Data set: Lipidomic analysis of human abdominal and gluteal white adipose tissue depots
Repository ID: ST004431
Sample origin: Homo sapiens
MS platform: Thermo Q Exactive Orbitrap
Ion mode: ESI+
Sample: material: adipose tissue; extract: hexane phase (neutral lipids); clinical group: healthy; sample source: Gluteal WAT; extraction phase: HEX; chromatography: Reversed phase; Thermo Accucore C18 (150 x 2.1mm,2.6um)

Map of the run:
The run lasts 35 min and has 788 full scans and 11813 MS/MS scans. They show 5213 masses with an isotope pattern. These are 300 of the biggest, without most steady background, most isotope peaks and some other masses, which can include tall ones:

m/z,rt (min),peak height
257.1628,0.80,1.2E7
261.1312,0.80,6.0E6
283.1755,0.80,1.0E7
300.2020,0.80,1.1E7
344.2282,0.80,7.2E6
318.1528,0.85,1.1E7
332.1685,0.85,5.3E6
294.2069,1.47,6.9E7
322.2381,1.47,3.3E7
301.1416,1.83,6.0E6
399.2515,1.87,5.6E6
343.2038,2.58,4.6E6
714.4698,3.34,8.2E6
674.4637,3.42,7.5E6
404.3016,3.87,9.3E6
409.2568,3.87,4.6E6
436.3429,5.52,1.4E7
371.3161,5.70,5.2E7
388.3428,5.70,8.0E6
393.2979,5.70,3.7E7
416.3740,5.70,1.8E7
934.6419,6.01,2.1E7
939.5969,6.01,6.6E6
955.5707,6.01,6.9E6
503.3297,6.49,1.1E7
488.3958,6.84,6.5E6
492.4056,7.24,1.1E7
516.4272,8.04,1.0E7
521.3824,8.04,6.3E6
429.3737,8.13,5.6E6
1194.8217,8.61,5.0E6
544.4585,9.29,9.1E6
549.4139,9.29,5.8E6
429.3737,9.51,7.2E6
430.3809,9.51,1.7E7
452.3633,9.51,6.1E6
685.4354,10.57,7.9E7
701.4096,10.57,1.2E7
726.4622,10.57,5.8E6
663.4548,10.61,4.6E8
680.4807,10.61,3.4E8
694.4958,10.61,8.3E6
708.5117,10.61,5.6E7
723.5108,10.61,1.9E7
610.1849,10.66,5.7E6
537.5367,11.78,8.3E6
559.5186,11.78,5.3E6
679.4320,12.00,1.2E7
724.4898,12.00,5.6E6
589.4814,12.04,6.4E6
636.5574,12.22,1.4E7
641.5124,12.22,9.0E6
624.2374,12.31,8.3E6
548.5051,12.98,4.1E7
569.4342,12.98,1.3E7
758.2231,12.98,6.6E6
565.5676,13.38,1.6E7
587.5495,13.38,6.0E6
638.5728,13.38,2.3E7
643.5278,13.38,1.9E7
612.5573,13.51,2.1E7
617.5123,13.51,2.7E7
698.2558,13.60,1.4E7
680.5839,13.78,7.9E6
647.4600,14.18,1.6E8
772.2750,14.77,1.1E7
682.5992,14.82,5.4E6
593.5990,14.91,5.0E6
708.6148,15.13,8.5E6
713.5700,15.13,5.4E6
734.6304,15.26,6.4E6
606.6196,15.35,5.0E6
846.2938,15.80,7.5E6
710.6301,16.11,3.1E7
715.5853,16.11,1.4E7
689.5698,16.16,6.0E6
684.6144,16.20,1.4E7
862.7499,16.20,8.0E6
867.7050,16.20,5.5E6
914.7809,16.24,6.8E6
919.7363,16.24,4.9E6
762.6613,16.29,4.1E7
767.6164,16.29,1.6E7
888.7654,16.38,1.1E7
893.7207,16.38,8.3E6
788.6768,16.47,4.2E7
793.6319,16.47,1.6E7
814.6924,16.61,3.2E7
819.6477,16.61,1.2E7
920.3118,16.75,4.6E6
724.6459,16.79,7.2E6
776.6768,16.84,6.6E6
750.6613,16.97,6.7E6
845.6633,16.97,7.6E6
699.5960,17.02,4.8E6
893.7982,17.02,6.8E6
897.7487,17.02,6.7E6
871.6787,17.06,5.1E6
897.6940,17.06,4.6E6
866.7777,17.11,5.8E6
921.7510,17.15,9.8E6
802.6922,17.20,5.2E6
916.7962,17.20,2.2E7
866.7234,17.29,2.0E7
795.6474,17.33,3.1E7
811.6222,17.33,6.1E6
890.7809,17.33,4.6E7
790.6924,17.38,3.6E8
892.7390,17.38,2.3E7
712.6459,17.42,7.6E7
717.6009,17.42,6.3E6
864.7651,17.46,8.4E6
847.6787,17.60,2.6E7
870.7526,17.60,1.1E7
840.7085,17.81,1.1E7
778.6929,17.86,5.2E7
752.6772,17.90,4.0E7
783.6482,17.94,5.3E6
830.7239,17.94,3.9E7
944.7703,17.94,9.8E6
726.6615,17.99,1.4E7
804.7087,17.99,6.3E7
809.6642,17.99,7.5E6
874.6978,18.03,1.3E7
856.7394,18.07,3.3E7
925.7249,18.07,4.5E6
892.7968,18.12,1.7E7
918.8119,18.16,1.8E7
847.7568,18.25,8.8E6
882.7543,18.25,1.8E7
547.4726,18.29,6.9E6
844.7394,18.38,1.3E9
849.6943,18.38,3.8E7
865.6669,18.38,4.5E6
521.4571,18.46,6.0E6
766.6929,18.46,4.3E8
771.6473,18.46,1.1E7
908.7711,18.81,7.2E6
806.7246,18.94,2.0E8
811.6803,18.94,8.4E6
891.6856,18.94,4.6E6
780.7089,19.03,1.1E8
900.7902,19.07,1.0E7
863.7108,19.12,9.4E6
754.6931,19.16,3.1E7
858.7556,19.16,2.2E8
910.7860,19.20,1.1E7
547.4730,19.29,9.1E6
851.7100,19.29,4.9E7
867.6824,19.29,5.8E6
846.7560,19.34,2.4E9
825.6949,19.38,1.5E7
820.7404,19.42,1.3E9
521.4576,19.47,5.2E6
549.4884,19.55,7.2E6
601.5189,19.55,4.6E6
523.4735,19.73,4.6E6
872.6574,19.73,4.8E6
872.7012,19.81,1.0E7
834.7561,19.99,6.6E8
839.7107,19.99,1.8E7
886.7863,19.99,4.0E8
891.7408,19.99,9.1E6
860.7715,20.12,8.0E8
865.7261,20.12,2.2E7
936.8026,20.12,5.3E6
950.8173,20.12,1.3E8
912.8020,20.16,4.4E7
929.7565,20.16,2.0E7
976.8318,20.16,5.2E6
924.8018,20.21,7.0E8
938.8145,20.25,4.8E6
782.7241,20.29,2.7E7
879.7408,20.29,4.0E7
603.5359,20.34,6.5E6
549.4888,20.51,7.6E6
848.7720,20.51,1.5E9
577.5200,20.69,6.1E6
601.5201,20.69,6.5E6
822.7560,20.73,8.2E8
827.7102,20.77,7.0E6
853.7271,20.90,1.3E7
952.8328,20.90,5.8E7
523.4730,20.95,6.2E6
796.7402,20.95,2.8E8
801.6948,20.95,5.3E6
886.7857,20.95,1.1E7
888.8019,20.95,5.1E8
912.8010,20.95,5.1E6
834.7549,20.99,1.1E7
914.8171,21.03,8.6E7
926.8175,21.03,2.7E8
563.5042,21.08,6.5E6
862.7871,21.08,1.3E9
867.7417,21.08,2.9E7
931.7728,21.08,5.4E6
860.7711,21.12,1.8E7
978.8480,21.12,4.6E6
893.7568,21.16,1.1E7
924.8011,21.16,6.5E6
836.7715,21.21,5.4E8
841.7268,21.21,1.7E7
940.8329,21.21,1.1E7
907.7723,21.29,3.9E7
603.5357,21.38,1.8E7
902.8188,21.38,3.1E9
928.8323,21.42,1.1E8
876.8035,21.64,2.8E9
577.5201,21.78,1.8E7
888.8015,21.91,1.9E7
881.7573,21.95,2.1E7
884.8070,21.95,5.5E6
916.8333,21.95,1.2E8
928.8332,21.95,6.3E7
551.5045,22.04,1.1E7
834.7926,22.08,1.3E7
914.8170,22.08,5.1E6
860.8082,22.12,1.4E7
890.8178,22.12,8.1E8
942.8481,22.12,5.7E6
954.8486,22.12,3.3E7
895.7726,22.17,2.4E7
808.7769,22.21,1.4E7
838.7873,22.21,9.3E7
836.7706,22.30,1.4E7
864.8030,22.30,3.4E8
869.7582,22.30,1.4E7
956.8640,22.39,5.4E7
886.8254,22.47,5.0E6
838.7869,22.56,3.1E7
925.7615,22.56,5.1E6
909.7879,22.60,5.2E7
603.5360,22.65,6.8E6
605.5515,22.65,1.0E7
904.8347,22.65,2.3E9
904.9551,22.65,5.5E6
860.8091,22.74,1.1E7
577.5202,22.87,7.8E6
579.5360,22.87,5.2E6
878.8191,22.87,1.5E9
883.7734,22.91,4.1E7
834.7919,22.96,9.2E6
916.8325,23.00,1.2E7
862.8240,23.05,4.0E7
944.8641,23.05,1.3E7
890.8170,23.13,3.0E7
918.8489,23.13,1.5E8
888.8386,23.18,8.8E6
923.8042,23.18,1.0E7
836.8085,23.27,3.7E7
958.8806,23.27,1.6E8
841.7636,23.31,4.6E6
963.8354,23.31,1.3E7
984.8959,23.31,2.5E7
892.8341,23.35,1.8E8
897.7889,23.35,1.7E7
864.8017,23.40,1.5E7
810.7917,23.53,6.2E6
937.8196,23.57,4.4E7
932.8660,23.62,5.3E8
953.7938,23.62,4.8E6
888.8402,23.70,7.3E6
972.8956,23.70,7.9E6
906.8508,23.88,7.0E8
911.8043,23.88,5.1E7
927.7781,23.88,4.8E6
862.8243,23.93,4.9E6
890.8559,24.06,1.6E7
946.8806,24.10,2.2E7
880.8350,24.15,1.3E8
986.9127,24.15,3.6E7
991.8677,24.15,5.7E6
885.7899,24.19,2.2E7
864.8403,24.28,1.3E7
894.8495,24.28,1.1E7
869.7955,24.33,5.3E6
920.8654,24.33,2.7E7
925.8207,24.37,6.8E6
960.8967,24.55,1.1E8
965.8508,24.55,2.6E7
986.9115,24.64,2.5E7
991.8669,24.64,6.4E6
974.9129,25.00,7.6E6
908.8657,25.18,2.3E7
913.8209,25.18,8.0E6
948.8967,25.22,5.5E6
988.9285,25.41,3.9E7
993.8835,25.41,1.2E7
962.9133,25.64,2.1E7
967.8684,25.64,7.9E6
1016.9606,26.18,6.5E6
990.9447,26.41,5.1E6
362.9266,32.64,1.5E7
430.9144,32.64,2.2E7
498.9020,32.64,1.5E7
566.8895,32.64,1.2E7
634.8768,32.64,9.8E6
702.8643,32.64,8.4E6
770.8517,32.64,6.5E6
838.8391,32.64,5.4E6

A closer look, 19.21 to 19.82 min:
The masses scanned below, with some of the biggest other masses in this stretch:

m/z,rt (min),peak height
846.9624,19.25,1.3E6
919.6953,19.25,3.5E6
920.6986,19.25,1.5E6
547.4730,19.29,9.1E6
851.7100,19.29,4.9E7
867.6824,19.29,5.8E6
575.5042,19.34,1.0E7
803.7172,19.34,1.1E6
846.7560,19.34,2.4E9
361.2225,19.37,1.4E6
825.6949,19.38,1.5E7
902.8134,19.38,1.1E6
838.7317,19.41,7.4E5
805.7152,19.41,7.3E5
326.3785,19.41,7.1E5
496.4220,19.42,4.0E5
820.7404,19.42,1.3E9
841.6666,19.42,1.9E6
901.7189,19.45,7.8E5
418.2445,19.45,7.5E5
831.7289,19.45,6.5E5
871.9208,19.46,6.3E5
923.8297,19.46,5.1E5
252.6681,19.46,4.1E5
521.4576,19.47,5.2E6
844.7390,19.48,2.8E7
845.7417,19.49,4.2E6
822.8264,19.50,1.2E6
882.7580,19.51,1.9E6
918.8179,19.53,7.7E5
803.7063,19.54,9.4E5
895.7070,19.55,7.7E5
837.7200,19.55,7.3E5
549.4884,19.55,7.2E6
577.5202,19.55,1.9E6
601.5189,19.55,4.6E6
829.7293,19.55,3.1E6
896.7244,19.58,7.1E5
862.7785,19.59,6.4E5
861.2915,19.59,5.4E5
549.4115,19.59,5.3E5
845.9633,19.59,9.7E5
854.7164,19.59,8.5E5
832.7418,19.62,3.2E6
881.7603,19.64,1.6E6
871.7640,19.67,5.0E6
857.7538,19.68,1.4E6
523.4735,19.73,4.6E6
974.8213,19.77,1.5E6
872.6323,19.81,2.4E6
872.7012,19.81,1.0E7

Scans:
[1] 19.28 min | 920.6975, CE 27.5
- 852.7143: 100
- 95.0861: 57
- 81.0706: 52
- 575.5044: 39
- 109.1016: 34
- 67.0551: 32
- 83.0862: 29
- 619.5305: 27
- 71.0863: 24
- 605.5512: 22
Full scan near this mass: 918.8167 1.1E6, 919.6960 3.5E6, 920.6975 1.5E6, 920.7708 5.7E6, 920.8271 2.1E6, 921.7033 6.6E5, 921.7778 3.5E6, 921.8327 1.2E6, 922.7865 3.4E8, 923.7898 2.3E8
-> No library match. No formula scored well. By mass alone: 109.1016 C8H13+, 95.0861 C7H11+, 83.0862 C6H11+, 81.0706 C6H9+, 71.0863 C5H11+, 67.0551 C5H7+. The spectrum may be mixed.

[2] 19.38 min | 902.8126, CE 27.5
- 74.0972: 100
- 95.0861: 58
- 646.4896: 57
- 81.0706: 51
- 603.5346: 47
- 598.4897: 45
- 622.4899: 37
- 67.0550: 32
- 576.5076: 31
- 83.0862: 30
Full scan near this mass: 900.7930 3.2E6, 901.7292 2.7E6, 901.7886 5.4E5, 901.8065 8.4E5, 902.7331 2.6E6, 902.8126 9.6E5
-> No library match. No formula scored well. By mass alone: 95.0861 C7H11+, 83.0862 C6H11+, 81.0706 C6H9+, 74.0972 C4H12N+, 67.0550 C5H7+. The spectrum may be mixed.

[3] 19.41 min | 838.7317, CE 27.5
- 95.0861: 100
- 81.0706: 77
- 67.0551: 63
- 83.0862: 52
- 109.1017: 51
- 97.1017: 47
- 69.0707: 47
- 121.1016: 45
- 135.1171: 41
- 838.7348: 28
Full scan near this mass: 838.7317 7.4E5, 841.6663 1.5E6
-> Tentative composition C54H96NO5+. Another ion of the same compound would help confirm this. Confidence 0.78.
Fragment ions:
- 838.7348 C54H96NO5+ precursor
- 109.1017 C8H13+
- 97.1017 C7H13+
- 95.0861 C7H11+
- 83.0862 C6H11+
- 81.0706 C6H9+
- 69.0707 C5H9+
- 67.0551 C5H7+

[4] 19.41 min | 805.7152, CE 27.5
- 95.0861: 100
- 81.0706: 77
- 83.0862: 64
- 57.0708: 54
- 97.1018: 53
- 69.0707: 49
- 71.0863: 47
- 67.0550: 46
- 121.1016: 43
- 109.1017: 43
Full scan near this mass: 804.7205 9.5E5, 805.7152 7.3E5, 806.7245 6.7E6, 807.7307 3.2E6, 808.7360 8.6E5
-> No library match. No formula scored well. By mass alone: 109.1017 C8H13+, 97.1018 C7H13+, 95.0861 C7H11+, 83.0862 C6H11+, 81.0706 C6H9+, 71.0863 C5H11+, 69.0707 C5H9+, 67.0550 C5H7+, 57.0708 C4H9+.

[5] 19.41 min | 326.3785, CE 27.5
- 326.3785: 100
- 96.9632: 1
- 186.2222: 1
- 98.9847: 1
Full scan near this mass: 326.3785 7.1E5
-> Tentative composition C22H48N+.

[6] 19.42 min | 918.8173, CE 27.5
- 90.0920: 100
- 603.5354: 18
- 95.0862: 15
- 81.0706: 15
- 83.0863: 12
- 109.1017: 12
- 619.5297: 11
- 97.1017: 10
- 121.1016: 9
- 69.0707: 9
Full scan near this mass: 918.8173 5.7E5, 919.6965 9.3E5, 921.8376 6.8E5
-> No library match. No formula scored well. By mass alone: 109.1017 C8H13+, 97.1017 C7H13+, 95.0862 C7H11+, 90.0920 C4H12NO+, 83.0863 C6H11+, 81.0706 C6H9+, 69.0707 C5H9+.

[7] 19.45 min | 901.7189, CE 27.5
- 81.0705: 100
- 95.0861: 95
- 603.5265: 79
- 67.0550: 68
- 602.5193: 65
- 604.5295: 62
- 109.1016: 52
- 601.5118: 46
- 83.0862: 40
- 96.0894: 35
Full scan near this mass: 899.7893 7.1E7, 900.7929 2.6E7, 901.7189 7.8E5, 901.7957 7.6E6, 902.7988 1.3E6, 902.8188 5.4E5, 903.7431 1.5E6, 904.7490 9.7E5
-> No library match. No formula scored well. By mass alone: 109.1016 C8H13+, 95.0861 C7H11+, 83.0862 C6H11+, 81.0705 C6H9+, 67.0550 C5H7+. The spectrum may be mixed.

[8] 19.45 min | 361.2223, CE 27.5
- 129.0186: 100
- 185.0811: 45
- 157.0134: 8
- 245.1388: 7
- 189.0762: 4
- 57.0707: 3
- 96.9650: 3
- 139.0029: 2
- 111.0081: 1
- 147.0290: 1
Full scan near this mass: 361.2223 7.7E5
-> Tributyl citrate, C18H32O7, [M+H]+, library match (level 2). SMILES O(CCCC)C(=O)CC(O)(CC(=O)OCCCC)C(=O)OCCCC Regioisomers cannot be ruled out by MS2.
Fragment ions:
- 185.0811 C9H13O4+ (loss of C9H20O3)
- 157.0134 C6H5O5+
- 129.0186 C5H5O4+
- 111.0081 C5H3O3+
- 57.0707 C4H9+ from *CCCC

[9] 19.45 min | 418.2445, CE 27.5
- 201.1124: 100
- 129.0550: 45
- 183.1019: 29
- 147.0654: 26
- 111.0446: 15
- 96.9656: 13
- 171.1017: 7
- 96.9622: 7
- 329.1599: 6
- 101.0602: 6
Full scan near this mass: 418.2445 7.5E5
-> The ion is C20H36NO8+. Confidence 1.00.
Fragment ions:
- 329.1599 C16H25O7+ (loss of C4H11NO)
- 201.1124 C10H17O4+
- 183.1019 C10H15O3+
- 171.1017 C9H15O3+
- 147.0654 C6H11O4+
- 129.0550 C6H9O3+
- 111.0446 C6H7O2+
- 101.0602 C5H9O2+

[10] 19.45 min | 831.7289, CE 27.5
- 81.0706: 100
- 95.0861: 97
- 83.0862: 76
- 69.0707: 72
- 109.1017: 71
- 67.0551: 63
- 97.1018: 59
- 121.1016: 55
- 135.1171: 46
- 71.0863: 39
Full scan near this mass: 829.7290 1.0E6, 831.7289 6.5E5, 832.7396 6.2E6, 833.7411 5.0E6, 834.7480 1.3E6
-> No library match. No formula scored well. By mass alone: 109.1017 C8H13+, 97.1018 C7H13+, 95.0861 C7H11+, 83.0862 C6H11+, 81.0706 C6H9+, 71.0863 C5H11+, 69.0707 C5H9+, 67.0551 C5H7+.

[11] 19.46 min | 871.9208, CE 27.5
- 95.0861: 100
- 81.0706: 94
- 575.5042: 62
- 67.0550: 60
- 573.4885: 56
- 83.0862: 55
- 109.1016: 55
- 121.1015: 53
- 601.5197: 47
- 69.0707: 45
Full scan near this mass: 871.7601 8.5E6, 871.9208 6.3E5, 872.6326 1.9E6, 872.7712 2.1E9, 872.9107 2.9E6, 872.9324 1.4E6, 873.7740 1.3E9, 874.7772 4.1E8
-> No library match. No formula scored well. By mass alone: 109.1016 C8H13+, 95.0861 C7H11+, 83.0862 C6H11+, 81.0706 C6H9+, 69.0707 C5H9+, 67.0550 C5H7+. The spectrum may be mixed.

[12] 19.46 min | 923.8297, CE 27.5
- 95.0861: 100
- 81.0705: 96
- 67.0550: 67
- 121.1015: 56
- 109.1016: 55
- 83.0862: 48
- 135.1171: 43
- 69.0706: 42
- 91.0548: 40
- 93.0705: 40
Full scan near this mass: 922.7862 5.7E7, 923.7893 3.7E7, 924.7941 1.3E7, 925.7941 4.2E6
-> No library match. No formula scored well. By mass alone: 109.1016 C8H13+, 95.0861 C7H11+, 93.0705 C7H9+, 91.0548 C7H7+, 83.0862 C6H11+, 81.0705 C6H9+, 69.0706 C5H9+, 67.0550 C5H7+. The spectrum may be mixed.

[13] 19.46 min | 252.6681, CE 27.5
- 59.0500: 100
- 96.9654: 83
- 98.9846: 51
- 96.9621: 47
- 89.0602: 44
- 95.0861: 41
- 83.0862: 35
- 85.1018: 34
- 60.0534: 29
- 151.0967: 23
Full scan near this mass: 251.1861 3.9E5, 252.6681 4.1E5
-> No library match. No formula scored well.

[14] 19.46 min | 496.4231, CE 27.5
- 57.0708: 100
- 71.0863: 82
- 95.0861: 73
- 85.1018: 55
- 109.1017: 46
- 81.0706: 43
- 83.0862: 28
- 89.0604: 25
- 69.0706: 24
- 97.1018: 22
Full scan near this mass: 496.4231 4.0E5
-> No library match. No formula scored well. By mass alone: 109.1017 C8H13+, 97.1018 C7H13+, 95.0861 C7H11+, 89.0604 C4H9O2+, 85.1018 C6H13+, 83.0862 C6H11+, 81.0706 C6H9+, 71.0863 C5H11+, 69.0706 C5H9+, 57.0708 C4H9+.

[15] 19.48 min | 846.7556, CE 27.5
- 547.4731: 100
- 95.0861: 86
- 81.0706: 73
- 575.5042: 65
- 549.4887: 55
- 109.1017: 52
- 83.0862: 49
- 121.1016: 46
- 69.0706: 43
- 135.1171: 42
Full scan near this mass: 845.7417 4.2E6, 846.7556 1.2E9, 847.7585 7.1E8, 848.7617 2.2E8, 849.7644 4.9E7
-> triacylglycerol; TG 50:3; C53H96O6; [M+NH4]+. Sum composition; the individual chains are not resolved.
Fragment ions:
- 575.5042 C37H67O4+
- 549.4887 C35H65O4+
- 547.4731 C35H63O4+
- 109.1017 C8H13+
- 95.0861 C7H11+
- 83.0862 C6H11+
- 81.0706 C6H9+
- 69.0706 C5H9+

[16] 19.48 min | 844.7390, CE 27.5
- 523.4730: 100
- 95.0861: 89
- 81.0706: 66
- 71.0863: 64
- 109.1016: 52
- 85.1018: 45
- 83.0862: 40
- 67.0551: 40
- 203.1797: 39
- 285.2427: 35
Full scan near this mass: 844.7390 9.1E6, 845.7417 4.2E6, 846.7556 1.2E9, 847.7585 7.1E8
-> triacylglycerol; TG 50:4; C53H94O6; [M+NH4]+. Only the total of carbons and double bonds is known.
Fragment ions:
- 523.4730 C33H63O4+
- 203.1797 C15H23+
- 109.1016 C8H13+
- 95.0861 C7H11+
- 85.1018 C6H13+
- 83.0862 C6H11+
- 81.0706 C6H9+
- 71.0863 C5H11+
- 67.0551 C5H7+

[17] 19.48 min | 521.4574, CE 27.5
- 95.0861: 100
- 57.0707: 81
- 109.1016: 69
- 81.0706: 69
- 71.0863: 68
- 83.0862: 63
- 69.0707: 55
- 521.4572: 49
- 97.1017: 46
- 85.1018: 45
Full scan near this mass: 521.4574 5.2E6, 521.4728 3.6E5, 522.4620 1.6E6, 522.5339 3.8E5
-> The ion is C33H61O4+. Confidence 0.99. Class: Glycerolipids.
Fragment ions:
- 521.4572 C33H61O4+ precursor
- 109.1016 C8H13+
- 97.1017 C7H13+
- 95.0861 C7H11+
- 85.1018 C6H13+
- 83.0862 C6H11+
- 81.0706 C6H9+
- 71.0863 C5H11+
- 69.0707 C5H9+
- 57.0707 C4H9+

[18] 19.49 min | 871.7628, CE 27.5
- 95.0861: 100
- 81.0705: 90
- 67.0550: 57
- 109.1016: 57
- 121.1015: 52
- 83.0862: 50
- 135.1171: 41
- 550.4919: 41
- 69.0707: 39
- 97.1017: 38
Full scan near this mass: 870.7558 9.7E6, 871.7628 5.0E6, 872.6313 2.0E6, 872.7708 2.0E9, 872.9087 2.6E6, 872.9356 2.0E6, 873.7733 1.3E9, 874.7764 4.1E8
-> Tentative composition C55H100NO6+.

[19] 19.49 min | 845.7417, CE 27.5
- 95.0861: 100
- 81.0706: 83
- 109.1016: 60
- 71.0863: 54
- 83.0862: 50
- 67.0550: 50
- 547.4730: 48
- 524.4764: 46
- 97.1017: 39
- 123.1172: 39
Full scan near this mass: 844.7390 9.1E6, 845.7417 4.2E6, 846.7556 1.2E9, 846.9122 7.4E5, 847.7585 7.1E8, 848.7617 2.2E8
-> Tentative composition C53H98NO6+.

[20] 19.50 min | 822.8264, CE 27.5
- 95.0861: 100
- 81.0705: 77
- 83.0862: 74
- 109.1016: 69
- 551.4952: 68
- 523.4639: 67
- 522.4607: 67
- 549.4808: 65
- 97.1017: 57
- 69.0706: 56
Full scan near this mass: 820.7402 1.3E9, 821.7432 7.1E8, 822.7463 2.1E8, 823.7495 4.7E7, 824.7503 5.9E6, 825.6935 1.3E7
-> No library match. No formula scored well. By mass alone: 109.1016 C8H13+, 97.1017 C7H13+, 95.0861 C7H11+, 83.0862 C6H11+, 81.0705 C6H9+, 69.0706 C5H9+. The spectrum may be mixed.

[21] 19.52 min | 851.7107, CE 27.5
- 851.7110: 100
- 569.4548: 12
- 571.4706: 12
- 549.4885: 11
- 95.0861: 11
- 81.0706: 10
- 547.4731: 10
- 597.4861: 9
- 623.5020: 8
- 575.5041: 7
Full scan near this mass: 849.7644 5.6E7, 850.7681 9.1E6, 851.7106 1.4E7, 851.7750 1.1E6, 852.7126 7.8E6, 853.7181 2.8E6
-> Comes out with scan 15, and the two masses fit one molecule, C53H96O6, as [M+NH4]+ there and [M+Na]+ here. That would make the ion C53H96NaO6+.
Fragment ions:
- 851.7110 C53H96NaO6+ precursor
- 623.5020 C39H68NaO4+
- 597.4861 C37H66NaO4+
- 571.4706 C35H64NaO4+
- 569.4548 C35H62NaO4+
- 95.0861 C7H11+
- 81.0706 C6H9+

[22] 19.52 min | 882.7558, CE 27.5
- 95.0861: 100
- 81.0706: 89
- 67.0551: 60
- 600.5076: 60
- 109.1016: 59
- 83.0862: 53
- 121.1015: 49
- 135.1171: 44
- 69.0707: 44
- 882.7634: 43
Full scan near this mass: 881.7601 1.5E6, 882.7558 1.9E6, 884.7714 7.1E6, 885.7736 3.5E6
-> C56H100NO6+; most likely C56H96O6 as [M+NH4]+. No structure assigned. Confidence 0.80. Class: Glycerolipids.
Fragment ions:
- 882.7634 C56H100NO6+ precursor
- 109.1016 C8H13+
- 95.0861 C7H11+
- 83.0862 C6H11+
- 81.0706 C6H9+
- 69.0707 C5H9+
- 67.0551 C5H7+

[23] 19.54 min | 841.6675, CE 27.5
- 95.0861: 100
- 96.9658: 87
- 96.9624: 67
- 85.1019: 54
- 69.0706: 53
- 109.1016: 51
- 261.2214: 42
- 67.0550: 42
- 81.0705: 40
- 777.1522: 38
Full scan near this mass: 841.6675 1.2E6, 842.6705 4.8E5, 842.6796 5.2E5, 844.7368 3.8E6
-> Tentative composition C51H94KO6+.
Fragment ions:
- 109.1016 C8H13+
- 95.0861 C7H11+
- 85.1019 C6H13+
- 81.0705 C6H9+
- 69.0706 C5H9+
- 67.0550 C5H7+

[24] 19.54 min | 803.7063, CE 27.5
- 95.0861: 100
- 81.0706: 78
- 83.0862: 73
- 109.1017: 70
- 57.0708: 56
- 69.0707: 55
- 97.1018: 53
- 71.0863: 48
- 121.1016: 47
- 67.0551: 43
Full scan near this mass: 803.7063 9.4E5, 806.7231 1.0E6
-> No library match. No formula scored well. By mass alone: 109.1017 C8H13+, 97.1018 C7H13+, 95.0861 C7H11+, 83.0862 C6H11+, 81.0706 C6H9+, 71.0863 C5H11+, 69.0707 C5H9+, 67.0551 C5H7+.

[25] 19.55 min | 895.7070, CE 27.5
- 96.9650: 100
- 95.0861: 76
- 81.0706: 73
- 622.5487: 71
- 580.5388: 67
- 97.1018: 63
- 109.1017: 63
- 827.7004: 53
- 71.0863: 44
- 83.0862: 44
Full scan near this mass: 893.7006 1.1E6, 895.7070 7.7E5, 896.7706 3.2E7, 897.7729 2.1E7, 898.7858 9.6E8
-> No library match. No formula scored well. By mass alone: 109.1017 C8H13+, 97.1018 C7H13+, 95.0861 C7H11+, 83.0862 C6H11+, 81.0706 C6H9+, 71.0863 C5H11+.

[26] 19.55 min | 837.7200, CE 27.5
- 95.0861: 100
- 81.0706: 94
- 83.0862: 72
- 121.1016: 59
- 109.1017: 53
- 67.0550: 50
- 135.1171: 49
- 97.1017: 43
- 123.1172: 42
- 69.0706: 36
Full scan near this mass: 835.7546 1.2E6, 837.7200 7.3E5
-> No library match. No formula scored well. By mass alone: 109.1017 C8H13+, 97.1017 C7H13+, 95.0861 C7H11+, 83.0862 C6H11+, 81.0706 C6H9+, 69.0706 C5H9+, 67.0550 C5H7+.

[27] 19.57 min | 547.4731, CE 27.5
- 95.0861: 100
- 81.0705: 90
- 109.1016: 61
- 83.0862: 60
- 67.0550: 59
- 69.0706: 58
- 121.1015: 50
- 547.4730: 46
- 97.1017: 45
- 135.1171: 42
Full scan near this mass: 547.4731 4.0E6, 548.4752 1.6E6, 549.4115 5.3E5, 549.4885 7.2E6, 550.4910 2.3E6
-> Comes out with scan 15, whose fragments include this mass, so it may be a piece formed before the scan. From this scan alone: The ion is C35H63O4+. Confidence 0.99.
Fragment ions:
- 547.4730 C35H63O4+ precursor
- 109.1016 C8H13+
- 97.1017 C7H13+
- 95.0861 C7H11+
- 83.0862 C6H11+
- 81.0705 C6H9+
- 69.0706 C5H9+
- 67.0550 C5H7+

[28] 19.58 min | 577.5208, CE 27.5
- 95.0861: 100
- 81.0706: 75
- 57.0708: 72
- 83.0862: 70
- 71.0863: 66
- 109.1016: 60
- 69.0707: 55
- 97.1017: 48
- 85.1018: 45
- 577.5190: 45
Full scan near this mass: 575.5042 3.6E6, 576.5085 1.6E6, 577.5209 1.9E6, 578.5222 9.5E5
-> The ion is C37H69O4+. Confidence 1.00. Class: Glycerolipids.
Fragment ions:
- 577.5190 C37H69O4+ precursor
- 109.1016 C8H13+
- 97.1017 C7H13+
- 95.0861 C7H11+
- 85.1018 C6H13+
- 83.0862 C6H11+
- 81.0706 C6H9+
- 71.0863 C5H11+
- 69.0707 C5H9+
- 57.0708 C4H9+

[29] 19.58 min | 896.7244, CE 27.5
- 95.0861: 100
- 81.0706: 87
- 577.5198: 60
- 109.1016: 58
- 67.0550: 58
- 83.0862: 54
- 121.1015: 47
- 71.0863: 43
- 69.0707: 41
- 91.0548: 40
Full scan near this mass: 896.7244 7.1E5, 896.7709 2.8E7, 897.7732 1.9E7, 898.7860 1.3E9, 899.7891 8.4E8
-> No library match. No formula scored well. By mass alone: 109.1016 C8H13+, 95.0861 C7H11+, 91.0548 C7H7+, 83.0862 C6H11+, 81.0706 C6H9+, 71.0863 C5H11+, 69.0707 C5H9+, 67.0550 C5H7+. The spectrum may be mixed.

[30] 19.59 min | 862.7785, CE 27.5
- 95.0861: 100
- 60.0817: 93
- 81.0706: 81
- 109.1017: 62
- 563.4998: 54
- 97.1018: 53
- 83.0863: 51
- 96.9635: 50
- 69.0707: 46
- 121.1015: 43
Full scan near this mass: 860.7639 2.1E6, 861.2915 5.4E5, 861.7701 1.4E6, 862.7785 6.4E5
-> Tentative composition C54H102NO6+. The selected precursor is its M+2 isotope peak. Confidence 0.76.

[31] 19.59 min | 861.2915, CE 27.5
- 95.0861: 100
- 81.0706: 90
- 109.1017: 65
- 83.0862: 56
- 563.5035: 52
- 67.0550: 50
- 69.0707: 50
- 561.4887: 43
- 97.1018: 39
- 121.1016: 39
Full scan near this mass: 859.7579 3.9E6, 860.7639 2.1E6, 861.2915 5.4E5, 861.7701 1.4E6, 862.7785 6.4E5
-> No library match. No formula scored well. By mass alone: 109.1017 C8H13+, 97.1018 C7H13+, 95.0861 C7H11+, 83.0862 C6H11+, 81.0706 C6H9+, 69.0707 C5H9+, 67.0550 C5H7+. The spectrum may be mixed.

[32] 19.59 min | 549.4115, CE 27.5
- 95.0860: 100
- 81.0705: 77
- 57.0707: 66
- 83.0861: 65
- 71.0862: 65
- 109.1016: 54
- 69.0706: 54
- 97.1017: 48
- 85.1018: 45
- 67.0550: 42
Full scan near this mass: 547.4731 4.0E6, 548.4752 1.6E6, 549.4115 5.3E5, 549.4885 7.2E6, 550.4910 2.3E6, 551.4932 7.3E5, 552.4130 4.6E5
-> Tentative composition C28H57N2O8+. Another ion of the same compound would help confirm this. Confidence 0.61. The spectrum may be mixed.
Fragment ions:
- 109.1016 C8H13+
- 97.1017 C7H13+
- 95.0860 C7H11+
- 85.1018 C6H13+
- 83.0861 C6H11+
- 81.0705 C6H9+
- 71.0862 C5H11+
- 69.0706 C5H9+
- 67.0550 C5H7+
- 57.0707 C4H9+

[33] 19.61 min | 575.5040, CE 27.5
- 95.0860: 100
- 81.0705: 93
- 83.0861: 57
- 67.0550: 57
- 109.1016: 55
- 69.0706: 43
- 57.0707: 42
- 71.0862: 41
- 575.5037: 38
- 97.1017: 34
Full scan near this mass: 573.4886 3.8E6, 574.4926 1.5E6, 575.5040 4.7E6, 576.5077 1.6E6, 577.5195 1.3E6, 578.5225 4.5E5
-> Appears at about the same time as scan 15, which has this ion among its fragments, so it may be a piece broken off in the ion source. From this scan alone: The ion is C37H67O4+. Confidence 1.00. Class: Glycerolipids.
Fragment ions:
- 575.5037 C37H67O4+ precursor
- 109.1016 C8H13+
- 97.1017 C7H13+
- 95.0860 C7H11+
- 83.0861 C6H11+
- 81.0705 C6H9+
- 71.0862 C5H11+
- 69.0706 C5H9+
- 67.0550 C5H7+
- 57.0707 C4H9+

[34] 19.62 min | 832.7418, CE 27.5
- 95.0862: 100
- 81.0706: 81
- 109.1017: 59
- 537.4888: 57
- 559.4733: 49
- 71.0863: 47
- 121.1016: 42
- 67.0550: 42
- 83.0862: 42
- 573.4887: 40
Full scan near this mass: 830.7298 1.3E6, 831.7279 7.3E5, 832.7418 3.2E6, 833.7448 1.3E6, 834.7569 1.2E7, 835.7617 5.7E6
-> Level 3: TG 49:3 | C52H94O6 | [M+NH4]+.
Fragment ions:
- 573.4887 C37H65O4+
- 559.4733 C36H63O4+
- 537.4888 C34H65O4+
- 109.1017 C8H13+
- 95.0862 C7H11+
- 83.0862 C6H11+
- 81.0706 C6H9+
- 71.0863 C5H11+
- 67.0550 C5H7+

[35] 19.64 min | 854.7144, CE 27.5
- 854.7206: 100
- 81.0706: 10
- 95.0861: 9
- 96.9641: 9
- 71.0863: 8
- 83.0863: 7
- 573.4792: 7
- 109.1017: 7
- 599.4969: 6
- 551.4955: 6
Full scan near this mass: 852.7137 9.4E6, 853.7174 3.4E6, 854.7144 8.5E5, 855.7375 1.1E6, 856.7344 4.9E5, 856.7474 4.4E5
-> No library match. No formula scored well. By mass alone: 109.1017 C8H13+, 95.0861 C7H11+, 83.0863 C6H11+, 81.0706 C6H9+, 71.0863 C5H11+.

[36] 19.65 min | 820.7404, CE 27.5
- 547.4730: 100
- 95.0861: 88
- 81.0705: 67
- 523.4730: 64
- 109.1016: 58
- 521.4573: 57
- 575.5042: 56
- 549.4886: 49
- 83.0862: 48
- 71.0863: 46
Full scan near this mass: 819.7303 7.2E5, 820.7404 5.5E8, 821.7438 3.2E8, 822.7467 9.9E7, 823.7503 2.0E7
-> Comes out with scan 23, and together they fit one molecule, C51H94O6, as [M+K]+ there and [M+NH4]+ here. Lipid: TG 48:2 (C51H94O6, [M+NH4]+). Only the total of carbons and double bonds is known.
Fragment ions:
- 575.5042 C37H67O4+
- 549.4886 C35H65O4+
- 547.4730 C35H63O4+
- 523.4730 C33H63O4+
- 521.4573 C33H61O4+
- 109.1016 C8H13+
- 95.0861 C7H11+
- 83.0862 C6H11+
- 81.0705 C6H9+
- 71.0863 C5H11+

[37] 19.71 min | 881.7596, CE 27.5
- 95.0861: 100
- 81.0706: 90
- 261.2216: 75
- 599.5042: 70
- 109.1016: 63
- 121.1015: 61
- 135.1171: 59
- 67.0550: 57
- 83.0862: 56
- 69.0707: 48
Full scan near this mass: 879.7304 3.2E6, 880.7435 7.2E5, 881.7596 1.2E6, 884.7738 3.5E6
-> Tentative composition C57H101O6+.
Fragment ions:
- 599.5042 C39H67O4+
- 261.2216 C18H29O+
- 109.1016 C8H13+
- 95.0861 C7H11+
- 83.0862 C6H11+
- 81.0706 C6H9+
- 69.0707 C5H9+
- 67.0550 C5H7+

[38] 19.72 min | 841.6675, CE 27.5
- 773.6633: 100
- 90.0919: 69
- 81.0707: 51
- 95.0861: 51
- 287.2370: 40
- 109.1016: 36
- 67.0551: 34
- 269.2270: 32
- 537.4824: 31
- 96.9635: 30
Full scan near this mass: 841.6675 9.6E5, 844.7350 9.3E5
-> Elutes with scan 36, and together they fit one molecule, C51H94O6, as [M+NH4]+ there and [M+K]+ here. The ion is then C51H94KO6+.
Fragment ions:
- 537.4824 C36H66K+
- 269.2270 C20H29+
- 109.1016 C8H13+
- 95.0861 C7H11+
- 81.0707 C6H9+
- 67.0551 C5H7+

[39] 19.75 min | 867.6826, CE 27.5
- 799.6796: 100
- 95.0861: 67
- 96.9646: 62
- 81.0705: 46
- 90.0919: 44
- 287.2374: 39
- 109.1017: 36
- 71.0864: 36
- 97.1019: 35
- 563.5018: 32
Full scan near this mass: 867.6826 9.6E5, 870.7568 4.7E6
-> This mass peaks at the same time as that of scan 15, and together they fit one molecule, C53H96O6, as [M+NH4]+ there and [M+K]+ here. Going by this scan only: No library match. No formula scored well. By mass alone: 109.1017 C8H13+, 97.1019 C7H13+, 95.0861 C7H11+, 90.0919 C4H12NO+, 81.0705 C6H9+, 71.0864 C5H11+.

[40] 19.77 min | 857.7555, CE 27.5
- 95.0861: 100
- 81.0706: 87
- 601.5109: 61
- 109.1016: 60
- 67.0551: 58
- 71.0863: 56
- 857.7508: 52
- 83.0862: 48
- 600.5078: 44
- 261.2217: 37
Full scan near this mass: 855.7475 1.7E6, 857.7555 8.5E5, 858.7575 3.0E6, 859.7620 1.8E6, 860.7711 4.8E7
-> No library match. No formula scored well. By mass alone: 109.1016 C8H13+, 95.0861 C7H11+, 83.0862 C6H11+, 81.0706 C6H9+, 71.0863 C5H11+, 67.0551 C5H7+.

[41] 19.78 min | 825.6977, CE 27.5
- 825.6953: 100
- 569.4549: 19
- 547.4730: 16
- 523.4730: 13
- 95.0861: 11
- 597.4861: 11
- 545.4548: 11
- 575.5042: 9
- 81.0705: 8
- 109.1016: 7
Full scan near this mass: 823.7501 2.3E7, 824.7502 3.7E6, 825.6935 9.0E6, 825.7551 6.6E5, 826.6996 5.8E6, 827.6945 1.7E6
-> Comes out with scan 36, and the two masses fit one molecule, C51H94O6, as [M+NH4]+ there and [M+Na]+ here. The ion is then C51H94NaO6+.
Fragment ions:
- 825.6953 C51H94NaO6+ precursor
- 597.4861 C37H66NaO4+
- 569.4549 C35H62NaO4+
- 545.4548 C33H62NaO4+
- 109.1016 C8H13+
- 95.0861 C7H11+
- 81.0705 C6H9+

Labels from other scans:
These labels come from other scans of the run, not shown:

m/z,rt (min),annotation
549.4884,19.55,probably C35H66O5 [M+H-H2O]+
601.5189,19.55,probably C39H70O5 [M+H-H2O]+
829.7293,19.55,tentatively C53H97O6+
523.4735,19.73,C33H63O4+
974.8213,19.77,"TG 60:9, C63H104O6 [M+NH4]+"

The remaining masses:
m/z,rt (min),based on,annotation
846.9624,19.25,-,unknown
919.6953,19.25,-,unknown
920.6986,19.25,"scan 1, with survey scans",probably an isotope peak of 919.6953
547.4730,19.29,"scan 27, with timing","C35H63O4+, probably an in-source fragment of the molecule that gives 846.7560 (TG 50:3)"
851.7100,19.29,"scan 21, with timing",probably [M+Na]+ of the molecule that gives 846.7560 (TG 50:3)
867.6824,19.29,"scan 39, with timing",probably [M+K]+ of the molecule that gives 846.7560 (TG 50:3)
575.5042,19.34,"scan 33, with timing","C37H67O4+, probably an in-source fragment of the molecule that gives 846.7560 (TG 50:3)"
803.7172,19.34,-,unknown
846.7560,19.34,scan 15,"TG 50:3, C53H96O6 [M+NH4]+"
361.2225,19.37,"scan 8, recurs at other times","putatively Tributyl citrate, C18H32O7 [M+H]+, usually a lab contaminant (perhaps background, or a peak's tail)"
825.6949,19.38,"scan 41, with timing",probably [M+Na]+ of the molecule that gives 820.7404 (TG 48:2)
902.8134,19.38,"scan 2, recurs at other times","unknown (perhaps background, or a peak's tail)"
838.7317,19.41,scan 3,tentatively C54H96NO5+
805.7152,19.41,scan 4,unknown
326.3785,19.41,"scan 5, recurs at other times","tentatively C22H48N+ (perhaps background, or a peak's tail)"
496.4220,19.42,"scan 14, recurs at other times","unknown (perhaps background, or a peak's tail)"
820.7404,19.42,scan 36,"TG 48:2, C51H94O6 [M+NH4]+"
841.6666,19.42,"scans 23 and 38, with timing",probably [M+K]+ of the molecule that gives 820.7404 (TG 48:2)
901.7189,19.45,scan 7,unknown
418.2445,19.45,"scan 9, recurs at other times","C20H36NO8+ (perhaps background, or a peak's tail)"
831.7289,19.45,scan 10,unknown
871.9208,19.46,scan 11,unknown
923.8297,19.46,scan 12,unknown
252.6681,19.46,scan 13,unknown
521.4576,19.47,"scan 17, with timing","C33H61O4+, probably an in-source fragment of the molecule that gives 820.7404 (TG 48:2)"
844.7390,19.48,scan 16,"TG 50:4, C53H94O6 [M+NH4]+"
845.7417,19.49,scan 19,perhaps an isotope peak of C53H98NO6+
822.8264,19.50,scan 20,unknown
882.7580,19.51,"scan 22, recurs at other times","probably C56H96O6 [M+NH4]+ (perhaps background, or a peak's tail)"
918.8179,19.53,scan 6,unknown
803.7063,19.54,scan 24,unknown
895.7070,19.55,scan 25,unknown
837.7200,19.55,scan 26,unknown
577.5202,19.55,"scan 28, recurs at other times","C37H69O4+ (perhaps background, or a peak's tail)"
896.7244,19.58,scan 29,unknown
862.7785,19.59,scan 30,perhaps an isotope peak of C54H102NO6+
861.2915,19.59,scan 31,unknown
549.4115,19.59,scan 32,tentatively C28H57N2O8+ (the spectrum may be mixed)
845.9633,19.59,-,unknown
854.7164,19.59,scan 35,unknown
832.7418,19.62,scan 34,"TG 49:3, C52H94O6 [M+NH4]+"
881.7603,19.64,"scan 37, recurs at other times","tentatively C57H101O6+ (perhaps background, or a peak's tail)"
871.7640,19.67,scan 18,perhaps an isotope peak of C55H100NO6+
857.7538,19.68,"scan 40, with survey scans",probably an isotope peak of 855.7389
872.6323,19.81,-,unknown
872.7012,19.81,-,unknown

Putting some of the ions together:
- At 19.34 min, 5 masses probably come from one molecule, TG 50:3 (C53H96O6): 846.7560 [M+NH4]+, 851.7100 [M+Na]+, 867.6824 [M+K]+, 547.4730 fragment and 575.5042 fragment.
- At 19.42 min, 4 masses probably come from one molecule, TG 48:2 (C51H94O6): 820.7404 [M+NH4]+, 825.6949 [M+Na]+, 841.6666 [M+K]+ and 521.4576 fragment.